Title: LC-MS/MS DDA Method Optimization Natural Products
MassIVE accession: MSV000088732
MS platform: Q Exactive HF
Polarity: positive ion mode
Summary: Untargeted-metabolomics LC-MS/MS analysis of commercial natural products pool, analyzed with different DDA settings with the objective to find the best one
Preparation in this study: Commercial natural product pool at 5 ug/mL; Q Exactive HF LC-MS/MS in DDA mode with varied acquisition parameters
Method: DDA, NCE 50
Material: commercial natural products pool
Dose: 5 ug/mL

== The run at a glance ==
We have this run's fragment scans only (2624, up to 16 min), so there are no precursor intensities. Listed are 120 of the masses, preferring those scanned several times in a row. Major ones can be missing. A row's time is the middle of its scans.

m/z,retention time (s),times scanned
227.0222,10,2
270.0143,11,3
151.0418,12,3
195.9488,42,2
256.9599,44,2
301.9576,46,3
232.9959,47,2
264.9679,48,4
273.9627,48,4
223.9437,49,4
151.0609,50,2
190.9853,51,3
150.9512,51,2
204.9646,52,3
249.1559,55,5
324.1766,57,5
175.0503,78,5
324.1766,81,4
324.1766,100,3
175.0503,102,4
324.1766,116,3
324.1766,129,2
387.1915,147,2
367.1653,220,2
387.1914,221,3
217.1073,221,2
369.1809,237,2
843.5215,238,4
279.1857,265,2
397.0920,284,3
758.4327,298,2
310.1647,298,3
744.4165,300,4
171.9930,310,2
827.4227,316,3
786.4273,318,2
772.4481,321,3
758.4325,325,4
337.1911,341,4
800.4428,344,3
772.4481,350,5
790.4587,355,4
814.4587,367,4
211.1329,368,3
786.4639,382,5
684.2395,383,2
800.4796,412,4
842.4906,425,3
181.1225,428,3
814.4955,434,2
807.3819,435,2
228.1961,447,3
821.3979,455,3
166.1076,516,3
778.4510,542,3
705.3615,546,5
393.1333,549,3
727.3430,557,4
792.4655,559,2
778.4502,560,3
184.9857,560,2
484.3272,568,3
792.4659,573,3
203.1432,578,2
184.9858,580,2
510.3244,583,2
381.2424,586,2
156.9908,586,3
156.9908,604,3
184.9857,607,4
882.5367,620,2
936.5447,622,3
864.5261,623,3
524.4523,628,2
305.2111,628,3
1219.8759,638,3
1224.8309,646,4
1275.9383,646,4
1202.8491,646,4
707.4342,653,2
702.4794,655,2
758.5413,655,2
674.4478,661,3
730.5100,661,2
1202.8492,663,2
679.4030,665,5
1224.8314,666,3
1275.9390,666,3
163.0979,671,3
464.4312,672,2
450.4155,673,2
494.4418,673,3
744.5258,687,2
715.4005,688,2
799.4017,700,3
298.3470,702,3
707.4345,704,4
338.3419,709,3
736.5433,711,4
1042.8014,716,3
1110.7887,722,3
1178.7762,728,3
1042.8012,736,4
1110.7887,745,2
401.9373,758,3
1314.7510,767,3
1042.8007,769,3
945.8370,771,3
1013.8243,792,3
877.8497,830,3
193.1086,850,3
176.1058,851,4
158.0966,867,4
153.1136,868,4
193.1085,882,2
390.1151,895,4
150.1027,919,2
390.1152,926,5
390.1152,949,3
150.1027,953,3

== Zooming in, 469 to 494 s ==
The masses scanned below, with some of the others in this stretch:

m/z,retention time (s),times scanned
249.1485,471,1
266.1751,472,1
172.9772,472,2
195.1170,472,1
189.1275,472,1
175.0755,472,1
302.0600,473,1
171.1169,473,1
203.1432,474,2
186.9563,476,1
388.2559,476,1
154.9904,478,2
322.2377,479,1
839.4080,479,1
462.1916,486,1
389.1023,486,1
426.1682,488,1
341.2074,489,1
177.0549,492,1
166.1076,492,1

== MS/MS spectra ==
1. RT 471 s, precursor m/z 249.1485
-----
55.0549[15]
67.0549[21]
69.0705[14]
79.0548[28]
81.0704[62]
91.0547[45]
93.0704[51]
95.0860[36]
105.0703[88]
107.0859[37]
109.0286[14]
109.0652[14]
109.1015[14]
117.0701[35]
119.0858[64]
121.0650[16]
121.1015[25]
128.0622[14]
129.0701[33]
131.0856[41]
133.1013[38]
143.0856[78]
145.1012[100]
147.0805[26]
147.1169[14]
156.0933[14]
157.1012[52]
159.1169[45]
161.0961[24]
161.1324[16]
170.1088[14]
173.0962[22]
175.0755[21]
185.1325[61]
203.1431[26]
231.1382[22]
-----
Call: Likely formula C15H20O3 ([M+H]+, ion C15H21O3+). Confidence 0.94.
Fragment ions:
m/z 231.1382 C15H19O2+ (loss of H2O)
m/z 203.1431 C14H19O+ (loss of CH2O2)
m/z 185.1325 C14H17+ (loss of CH2O2 + H2O)
m/z 175.0755 C11H11O2+ (loss of C4H10O)
m/z 173.0962 C12H13O+ (loss of C3H8O2)
m/z 170.1088 C13H14+•
m/z 161.1324 C12H17+ (loss of C3H4O3)
m/z 161.0961 C11H13O+ (loss of C4H8O2)
m/z 159.1169 C12H15+ (loss of C3H6O3)
m/z 157.1012 C12H13+ (loss of C3H8O3)
m/z 156.0933 C12H12+•
m/z 147.1169 C11H15+
m/z 147.0805 C10H11O+
m/z 145.1012 C11H13+
m/z 143.0856 C11H11+
m/z 133.1013 C10H13+
m/z 131.0856 C10H11+
m/z 129.0701 C10H9+
m/z 128.0622 C10H8+•
m/z 121.1015 C9H13+
m/z 121.0650 C8H9O+
m/z 119.0858 C9H11+
m/z 117.0701 C9H9+
m/z 109.1015 C8H13+
m/z 109.0652 C7H9O+
m/z 109.0286 C6H5O2+
m/z 107.0859 C8H11+
m/z 105.0703 C8H9+
m/z 95.0860 C7H11+
m/z 93.0704 C7H9+
m/z 91.0547 C7H7+
m/z 81.0704 C6H9+
m/z 79.0548 C6H7+
m/z 69.0705 C5H9+
m/z 67.0549 C5H7+
m/z 55.0549 C4H7+

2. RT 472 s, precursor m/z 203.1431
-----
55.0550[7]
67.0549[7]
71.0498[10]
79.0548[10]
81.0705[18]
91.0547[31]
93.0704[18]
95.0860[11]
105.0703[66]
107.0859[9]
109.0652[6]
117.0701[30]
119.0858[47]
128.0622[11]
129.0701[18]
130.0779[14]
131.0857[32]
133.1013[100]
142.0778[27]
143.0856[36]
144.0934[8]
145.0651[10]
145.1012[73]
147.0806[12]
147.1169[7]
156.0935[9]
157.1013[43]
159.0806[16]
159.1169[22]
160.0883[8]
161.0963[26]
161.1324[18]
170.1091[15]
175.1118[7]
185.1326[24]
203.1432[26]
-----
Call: Level 3: related to the [M+H-H2O]+ ion of 8a-methyl-3,5-dimethylidene-dodecahydronaphtho[2,3-b]furan-2-one, C=C1C(=O)OC2CC3(C)CCCC(=C)C3CC12, with -C (-12.0000 Da). That gives C14H19O+. Treat the relationship as a lead only.
Fragment ions:
m/z 203.1432 C14H19O+ precursor
m/z 185.1326 C14H17+ (loss of H2O)
m/z 175.1118 C12H15O+ (loss of C2H4)
m/z 170.1091 C13H14+•
m/z 161.1324 C12H17+ (loss of C2H2O)
m/z 161.0963 C11H13O+ (loss of C3H6)
m/z 159.1169 C12H15+ (loss of C2H4O)
m/z 159.0806 C11H11O+ (loss of C3H8)
m/z 157.1013 C12H13+ (loss of C2H6O)
m/z 147.1169 C11H15+ (loss of C3H4O)
m/z 147.0806 C10H11O+ (loss of C4H8)
m/z 145.1012 C11H13+ (loss of C3H6O)
m/z 145.0651 C10H9O+ (loss of C4H10)
m/z 143.0856 C11H11+ (loss of C3H8O)
m/z 142.0778 C11H10+•
m/z 133.1013 C10H13+ (loss of C4H6O)
m/z 131.0857 C10H11+ (loss of C4H8O)
m/z 130.0779 C10H10+•
m/z 129.0701 C10H9+ (loss of C4H10O)
m/z 128.0622 C10H8+•
m/z 119.0858 C9H11+ (loss of C5H8O)
m/z 117.0701 C9H9+ (loss of C5H10O)
m/z 109.0652 C7H9O+ (loss of C7H10)
m/z 107.0859 C8H11+ (loss of C6H8O)
m/z 105.0703 C8H9+ (loss of C6H10O)
m/z 95.0860 C7H11+
m/z 93.0704 C7H9+
m/z 91.0547 C7H7+
m/z 81.0705 C6H9+
m/z 79.0548 C6H7+
m/z 67.0549 C5H7+
m/z 55.0550 C4H7+

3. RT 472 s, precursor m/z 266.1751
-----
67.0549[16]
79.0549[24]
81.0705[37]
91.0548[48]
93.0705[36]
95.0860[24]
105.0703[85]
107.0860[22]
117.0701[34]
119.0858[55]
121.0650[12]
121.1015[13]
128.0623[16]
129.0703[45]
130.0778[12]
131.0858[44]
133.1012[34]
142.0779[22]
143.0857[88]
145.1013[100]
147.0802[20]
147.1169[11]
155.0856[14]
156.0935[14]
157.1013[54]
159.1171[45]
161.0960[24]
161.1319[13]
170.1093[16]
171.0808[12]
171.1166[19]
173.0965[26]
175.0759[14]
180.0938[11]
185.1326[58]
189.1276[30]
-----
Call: Appears at about the same time as scan 1, and the two masses fit one molecule, C15H20O3, as [M+H]+ there and [M+NH4]+ here. The ion is then C15H24NO3+.
Ranked candidates for C15H20O3 [M+NH4]+:
parthenolide, C=C1C(=O)OC2C1CCC(C)=CCCC1(C)OC21, p=0.25
C=C1C(=O)OC2CC(C)C(CCC(C)=O)=CCC12, p=0.04
something else, p=0.71
Fragment ions:
m/z 189.1276 C13H17O+ (loss of C2H7NO2)
m/z 185.1326 C14H17+
m/z 180.0938 C14H12+•
m/z 173.0965 C12H13O+
m/z 171.1166 C13H15+
m/z 171.0808 C12H11O+
m/z 170.1093 C13H14+•
m/z 161.1319 C12H17+
m/z 161.0960 C11H13O+
m/z 159.1171 C12H15+
m/z 157.1013 C12H13+
m/z 156.0935 C12H12+•
m/z 155.0856 C12H11+
m/z 147.1169 C11H15+
m/z 147.0802 C10H11O+
m/z 145.1013 C11H13+
m/z 143.0857 C11H11+
m/z 142.0779 C11H10+•
m/z 133.1012 C10H13+
m/z 131.0858 C10H11+
m/z 130.0778 C10H10+•
m/z 129.0703 C10H9+
m/z 128.0623 C10H8+•
m/z 121.1015 C9H13+
m/z 121.0650 C8H9O+
m/z 119.0858 C9H11+
m/z 117.0701 C9H9+
m/z 107.0860 C8H11+
m/z 105.0703 C8H9+
m/z 95.0860 C7H11+
m/z 93.0705 C7H9+
m/z 91.0548 C7H7+
m/z 81.0705 C6H9+
m/z 79.0549 C6H7+
m/z 67.0549 C5H7+

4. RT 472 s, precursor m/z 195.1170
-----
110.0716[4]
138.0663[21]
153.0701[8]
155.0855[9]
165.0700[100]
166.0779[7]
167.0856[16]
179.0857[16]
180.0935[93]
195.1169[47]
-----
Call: Composition C15H15+; not identified further. Confidence 1.00.
Fragment ions:
m/z 195.1169 C15H15+ precursor
m/z 180.0935 C14H12+•
m/z 179.0857 C14H11+ (loss of CH4)
m/z 167.0856 C13H11+ (loss of C2H4)
m/z 165.0700 C13H9+ (loss of C2H6)
m/z 155.0855 C12H11+ (loss of C3H4)
m/z 153.0701 C12H9+ (loss of C3H6)

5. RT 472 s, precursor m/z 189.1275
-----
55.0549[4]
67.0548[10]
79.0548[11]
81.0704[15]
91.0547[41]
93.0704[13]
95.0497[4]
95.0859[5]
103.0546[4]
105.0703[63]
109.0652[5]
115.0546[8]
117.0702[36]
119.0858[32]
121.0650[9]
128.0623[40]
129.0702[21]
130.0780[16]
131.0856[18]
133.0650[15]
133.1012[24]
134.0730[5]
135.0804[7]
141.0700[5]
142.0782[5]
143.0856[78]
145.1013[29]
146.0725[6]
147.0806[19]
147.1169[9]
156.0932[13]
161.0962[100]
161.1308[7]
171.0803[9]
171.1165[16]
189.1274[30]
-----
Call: Composition C13H17O+; not identified further. Confidence 1.00.
Fragment ions:
m/z 189.1274 C13H17O+ precursor
m/z 171.1165 C13H15+ (loss of H2O)
m/z 161.0962 C11H13O+ (loss of C2H4)
m/z 156.0932 C12H12+•
m/z 147.1169 C11H15+ (loss of C2H2O)
m/z 147.0806 C10H11O+ (loss of C3H6)
m/z 145.1013 C11H13+ (loss of C2H4O)
m/z 143.0856 C11H11+ (loss of C2H6O)
m/z 141.0700 C11H9+
m/z 135.0804 C9H11O+ (loss of C4H6)
m/z 133.1012 C10H13+ (loss of C3H4O)
m/z 133.0650 C9H9O+ (loss of C4H8)
m/z 131.0856 C10H11+ (loss of C3H6O)
m/z 130.0780 C10H10+•
m/z 129.0702 C10H9+ (loss of C3H8O)
m/z 128.0623 C10H8+•
m/z 121.0650 C8H9O+ (loss of C5H8)
m/z 119.0858 C9H11+ (loss of C4H6O)
m/z 117.0702 C9H9+ (loss of C4H8O)
m/z 115.0546 C9H7+ (loss of C4H10O)
m/z 109.0652 C7H9O+ (loss of C6H8)
m/z 105.0703 C8H9+ (loss of C5H8O)
m/z 103.0546 C8H7+ (loss of C5H10O)
m/z 95.0859 C7H11+ (loss of C6H6O)
m/z 95.0497 C6H7O+ (loss of C7H10)
m/z 93.0704 C7H9+ (loss of C6H8O)
m/z 91.0547 C7H7+ (loss of C6H10O)
m/z 81.0704 C6H9+
m/z 79.0548 C6H7+
m/z 67.0548 C5H7+
m/z 55.0549 C4H7+

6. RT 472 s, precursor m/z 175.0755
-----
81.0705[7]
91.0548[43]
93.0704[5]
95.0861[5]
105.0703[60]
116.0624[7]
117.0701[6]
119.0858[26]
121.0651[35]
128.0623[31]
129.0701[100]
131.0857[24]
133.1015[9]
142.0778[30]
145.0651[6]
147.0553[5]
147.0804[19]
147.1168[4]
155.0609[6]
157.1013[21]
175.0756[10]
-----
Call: Composition C11H11O2+; not identified further. Confidence 1.00.
Fragment ions:
m/z 175.0756 C11H11O2+ precursor
m/z 147.0804 C10H11O+ (loss of CO)
m/z 145.0651 C10H9O+ (loss of CH2O)
m/z 131.0857 C10H11+ (loss of CO2)
m/z 129.0701 C10H9+ (loss of CH2O2)
m/z 128.0623 C10H8+•
m/z 121.0651 C8H9O+ (loss of C3H2O)
m/z 119.0858 C9H11+ (loss of C2O2)
m/z 117.0701 C9H9+ (loss of C2H2O2)
m/z 105.0703 C8H9+ (loss of C3H2O2)
m/z 93.0704 C7H9+ (loss of C4H2O2)
m/z 91.0548 C7H7+ (loss of C4H4O2)

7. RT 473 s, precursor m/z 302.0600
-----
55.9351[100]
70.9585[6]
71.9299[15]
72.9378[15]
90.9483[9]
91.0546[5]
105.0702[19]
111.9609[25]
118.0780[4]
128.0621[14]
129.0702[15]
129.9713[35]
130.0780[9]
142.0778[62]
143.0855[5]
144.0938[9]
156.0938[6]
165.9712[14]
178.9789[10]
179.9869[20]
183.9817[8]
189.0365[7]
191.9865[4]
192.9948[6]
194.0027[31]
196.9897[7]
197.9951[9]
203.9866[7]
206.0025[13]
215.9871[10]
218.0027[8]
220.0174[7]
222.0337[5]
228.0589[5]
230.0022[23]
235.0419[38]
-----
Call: Probably not a sample metabolite as such: iron adduct ion, FeC15H18O3+. Confidence 0.80.

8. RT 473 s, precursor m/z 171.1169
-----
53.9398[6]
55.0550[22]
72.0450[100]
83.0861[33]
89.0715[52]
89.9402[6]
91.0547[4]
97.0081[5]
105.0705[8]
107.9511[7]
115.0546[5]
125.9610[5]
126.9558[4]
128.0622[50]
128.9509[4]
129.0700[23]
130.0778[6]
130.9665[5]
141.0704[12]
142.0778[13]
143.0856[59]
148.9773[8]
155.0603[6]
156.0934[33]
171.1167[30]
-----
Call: Composition C13H15+; not identified further. A better scan would help confirm this. Confidence 0.96.
Fragment ions:
m/z 171.1167 C13H15+ precursor
m/z 156.0934 C12H12+•
m/z 143.0856 C11H11+ (loss of C2H4)
m/z 142.0778 C11H10+•
m/z 141.0704 C11H9+ (loss of C2H6)
m/z 129.0700 C10H9+ (loss of C3H6)
m/z 128.0622 C10H8+•
m/z 115.0546 C9H7+ (loss of C4H8)
m/z 105.0705 C8H9+ (loss of C5H6)
m/z 91.0547 C7H7+ (loss of C6H8)
m/z 83.0861 C6H11+ (loss of C7H4)
m/z 55.0550 C4H7+

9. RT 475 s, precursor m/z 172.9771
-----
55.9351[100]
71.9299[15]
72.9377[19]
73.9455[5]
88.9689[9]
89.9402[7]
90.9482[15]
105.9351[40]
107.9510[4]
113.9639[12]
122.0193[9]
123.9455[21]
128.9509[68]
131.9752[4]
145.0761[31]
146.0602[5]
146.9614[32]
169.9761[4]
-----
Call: Reads as inorganic or metal-containing ion. Confidence 0.80.

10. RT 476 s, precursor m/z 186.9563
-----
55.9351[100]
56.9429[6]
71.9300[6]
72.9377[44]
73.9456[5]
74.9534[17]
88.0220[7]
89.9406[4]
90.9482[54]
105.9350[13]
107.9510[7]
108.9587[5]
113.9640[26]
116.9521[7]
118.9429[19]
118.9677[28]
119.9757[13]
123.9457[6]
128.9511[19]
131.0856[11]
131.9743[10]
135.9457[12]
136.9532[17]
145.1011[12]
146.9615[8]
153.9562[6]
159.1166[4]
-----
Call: Reads as inorganic or metal-containing ion. Confidence 0.80.

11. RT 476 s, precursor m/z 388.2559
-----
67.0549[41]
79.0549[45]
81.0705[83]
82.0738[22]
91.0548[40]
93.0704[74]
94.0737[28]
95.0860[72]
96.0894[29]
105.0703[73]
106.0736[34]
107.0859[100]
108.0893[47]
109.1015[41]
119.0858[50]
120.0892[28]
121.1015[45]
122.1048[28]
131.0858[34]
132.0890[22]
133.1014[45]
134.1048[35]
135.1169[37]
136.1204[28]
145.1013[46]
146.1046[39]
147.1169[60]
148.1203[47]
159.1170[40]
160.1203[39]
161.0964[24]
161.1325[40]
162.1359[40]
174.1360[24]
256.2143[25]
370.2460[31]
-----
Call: Tentatively Bufalin, CC12CCC(O)CC1CCC1C2CCC2(C)C(c3ccc(=O)oc3)CCC12O (C24H34O4, [M+H]+). The selected precursor is its M+1 isotope peak. Confidence 0.70.

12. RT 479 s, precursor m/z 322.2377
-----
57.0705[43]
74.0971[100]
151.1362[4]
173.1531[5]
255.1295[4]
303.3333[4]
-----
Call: Likely formula C19H31NO3 ([M+H]+, ion C19H32NO3+). Confidence 0.74.
Ranked candidates for C19H32NO3 [M]+:
CC[N+](C)(C)CC1C(=O)OC23C(CCC4(C)OC42)C(C)CCC13, p=0.16
something else, p=0.84
Fragment ions:
m/z 173.1531 C10H21O2+
m/z 74.0971 C4H12N+
m/z 57.0705 C4H9+

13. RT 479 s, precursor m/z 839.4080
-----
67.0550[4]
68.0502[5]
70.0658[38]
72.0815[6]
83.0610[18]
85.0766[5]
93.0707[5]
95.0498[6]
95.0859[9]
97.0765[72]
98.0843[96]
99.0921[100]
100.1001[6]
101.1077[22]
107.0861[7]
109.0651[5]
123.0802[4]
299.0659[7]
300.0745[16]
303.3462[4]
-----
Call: Tentatively COC1C=COC2(C)Oc3c(C)c(O)c4c(O)c(c(C=NN5CCN(C)CC5)c(O)c4c3C2=O)NC(=O)C(CO)=CC=CC(C)C(O)C(C)C(O)C(C)C(OC(C)=O)C1C or a related isomer (C43H58N4O13, [M+H]+). Confidence 0.52.
Fragment ions:
m/z 300.0745 C15H12N2O5+•
m/z 299.0659 C15H11N2O5+
m/z 123.0802 C8H11O+
m/z 109.0651 C7H9O+
m/z 107.0861 C8H11+
m/z 101.1077 C5H13N2+
m/z 99.0921 C5H11N2+
m/z 97.0765 C5H9N2+
m/z 95.0859 C7H11+
m/z 95.0498 C6H7O+
m/z 93.0707 C7H9+
m/z 85.0766 C4H9N2+
m/z 83.0610 C4H7N2+
m/z 72.0815 C4H10N+
m/z 70.0658 C4H8N+
m/z 68.0502 C4H6N+
m/z 67.0550 C5H7+

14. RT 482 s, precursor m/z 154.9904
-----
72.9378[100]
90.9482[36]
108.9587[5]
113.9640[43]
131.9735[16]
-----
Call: Reads as inorganic or metal-containing ion. Confidence 0.80.

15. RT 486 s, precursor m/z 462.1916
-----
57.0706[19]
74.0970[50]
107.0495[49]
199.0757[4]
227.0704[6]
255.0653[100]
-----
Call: Candidate ion formulas, none certain: C27H28NO6+, score 0.89. The first would be C27H27NO6 as [M+H]+. Assuming C27H28NO6+: fragments: 255.0653 C15H11O4+, 227.0704 C14H11O3+, 199.0757 C13H11O2+, 107.0495 C7H7O+, 74.0970 C4H12N+, 57.0706 C4H9+.

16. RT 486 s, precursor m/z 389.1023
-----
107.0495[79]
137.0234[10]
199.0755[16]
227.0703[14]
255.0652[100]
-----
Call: Likely formula C23H16O6 ([M+H]+, ion C23H17O6+). Confidence 0.98.
Fragment ions:
m/z 255.0652 C15H11O4+
m/z 227.0703 C14H11O3+
m/z 199.0755 C13H11O2+
m/z 137.0234 C7H5O3+
m/z 107.0495 C7H7O+

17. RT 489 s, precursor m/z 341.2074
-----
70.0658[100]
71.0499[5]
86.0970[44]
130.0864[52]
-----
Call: Likely formula C17H28N2O5 ([M+H]+, ion C17H29N2O5+). Confidence 0.97.
Fragment ions:
m/z 130.0864 C6H12NO2+
m/z 86.0970 C5H12N+
m/z 71.0499 C4H7O+
m/z 70.0658 C4H8N+

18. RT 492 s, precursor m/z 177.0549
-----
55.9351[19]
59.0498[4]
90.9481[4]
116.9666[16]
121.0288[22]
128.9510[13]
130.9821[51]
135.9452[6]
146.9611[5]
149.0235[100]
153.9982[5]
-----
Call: Tentatively Monoethyl phthalate, CCOC(=O)c1ccccc1C(=O)O (C10H10O4, [M+H-H2O]+). Confidence 0.59.
Ranked candidates for C10H10O4 [M+H-H2O]+:
Monoethyl phthalate, CCOC(=O)c1ccccc1C(=O)O, p=0.59
something else, p=0.41
Fragment ions:
m/z 149.0235 C8H5O3+ (loss of C2H4)
m/z 121.0288 C7H5O2+ (loss of C3H4O)

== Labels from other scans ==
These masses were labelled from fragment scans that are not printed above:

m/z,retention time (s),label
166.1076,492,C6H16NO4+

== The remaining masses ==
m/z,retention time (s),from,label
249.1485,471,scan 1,probably C15H20O3 [M+H]+
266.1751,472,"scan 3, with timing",probably [M+NH4]+ of the molecule that gives 249.1485 (C15H20O3)
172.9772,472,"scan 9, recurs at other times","probably an inorganic or metal-containing ion (perhaps background, or a peak's tail)"
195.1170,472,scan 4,C15H15+
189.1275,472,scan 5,C13H17O+
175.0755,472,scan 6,C11H11O2+
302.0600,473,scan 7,probably an iron adduct ion
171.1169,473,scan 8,probably C13H15+
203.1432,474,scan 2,C14H19O+
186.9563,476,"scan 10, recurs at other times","probably an inorganic or metal-containing ion (perhaps background, or a peak's tail)"
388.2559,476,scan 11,perhaps an isotope peak of C24H35O4+
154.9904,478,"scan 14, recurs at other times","probably an inorganic or metal-containing ion (perhaps background, or a peak's tail)"
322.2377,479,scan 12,probably C19H31NO3 [M+H]+
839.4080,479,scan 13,"tentatively COC1C=COC2(C)Oc3c(C)c(O)c4c(O)c(c(C=NN5CCN(C)CC5)c(O)c4c3C2=O)NC(=O)C(CO)=CC=CC(C)C(O)C(C)C(O)C(C)C(OC(C)=O)C1C or an isomer, C43H58N4O13 [M+H]+"
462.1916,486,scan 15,not assigned
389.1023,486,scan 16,probably C23H16O6 [M+H]+
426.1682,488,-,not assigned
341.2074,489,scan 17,probably C17H28N2O5 [M+H]+
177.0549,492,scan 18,"tentatively Monoethyl phthalate, C10H10O4 [M+H-H2O]+, usually a lab contaminant"

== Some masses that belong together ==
- At 471 s, 2 masses probably come from one molecule, C15H20O3: 249.1485 [M+H]+ and 266.1751 [M+NH4]+.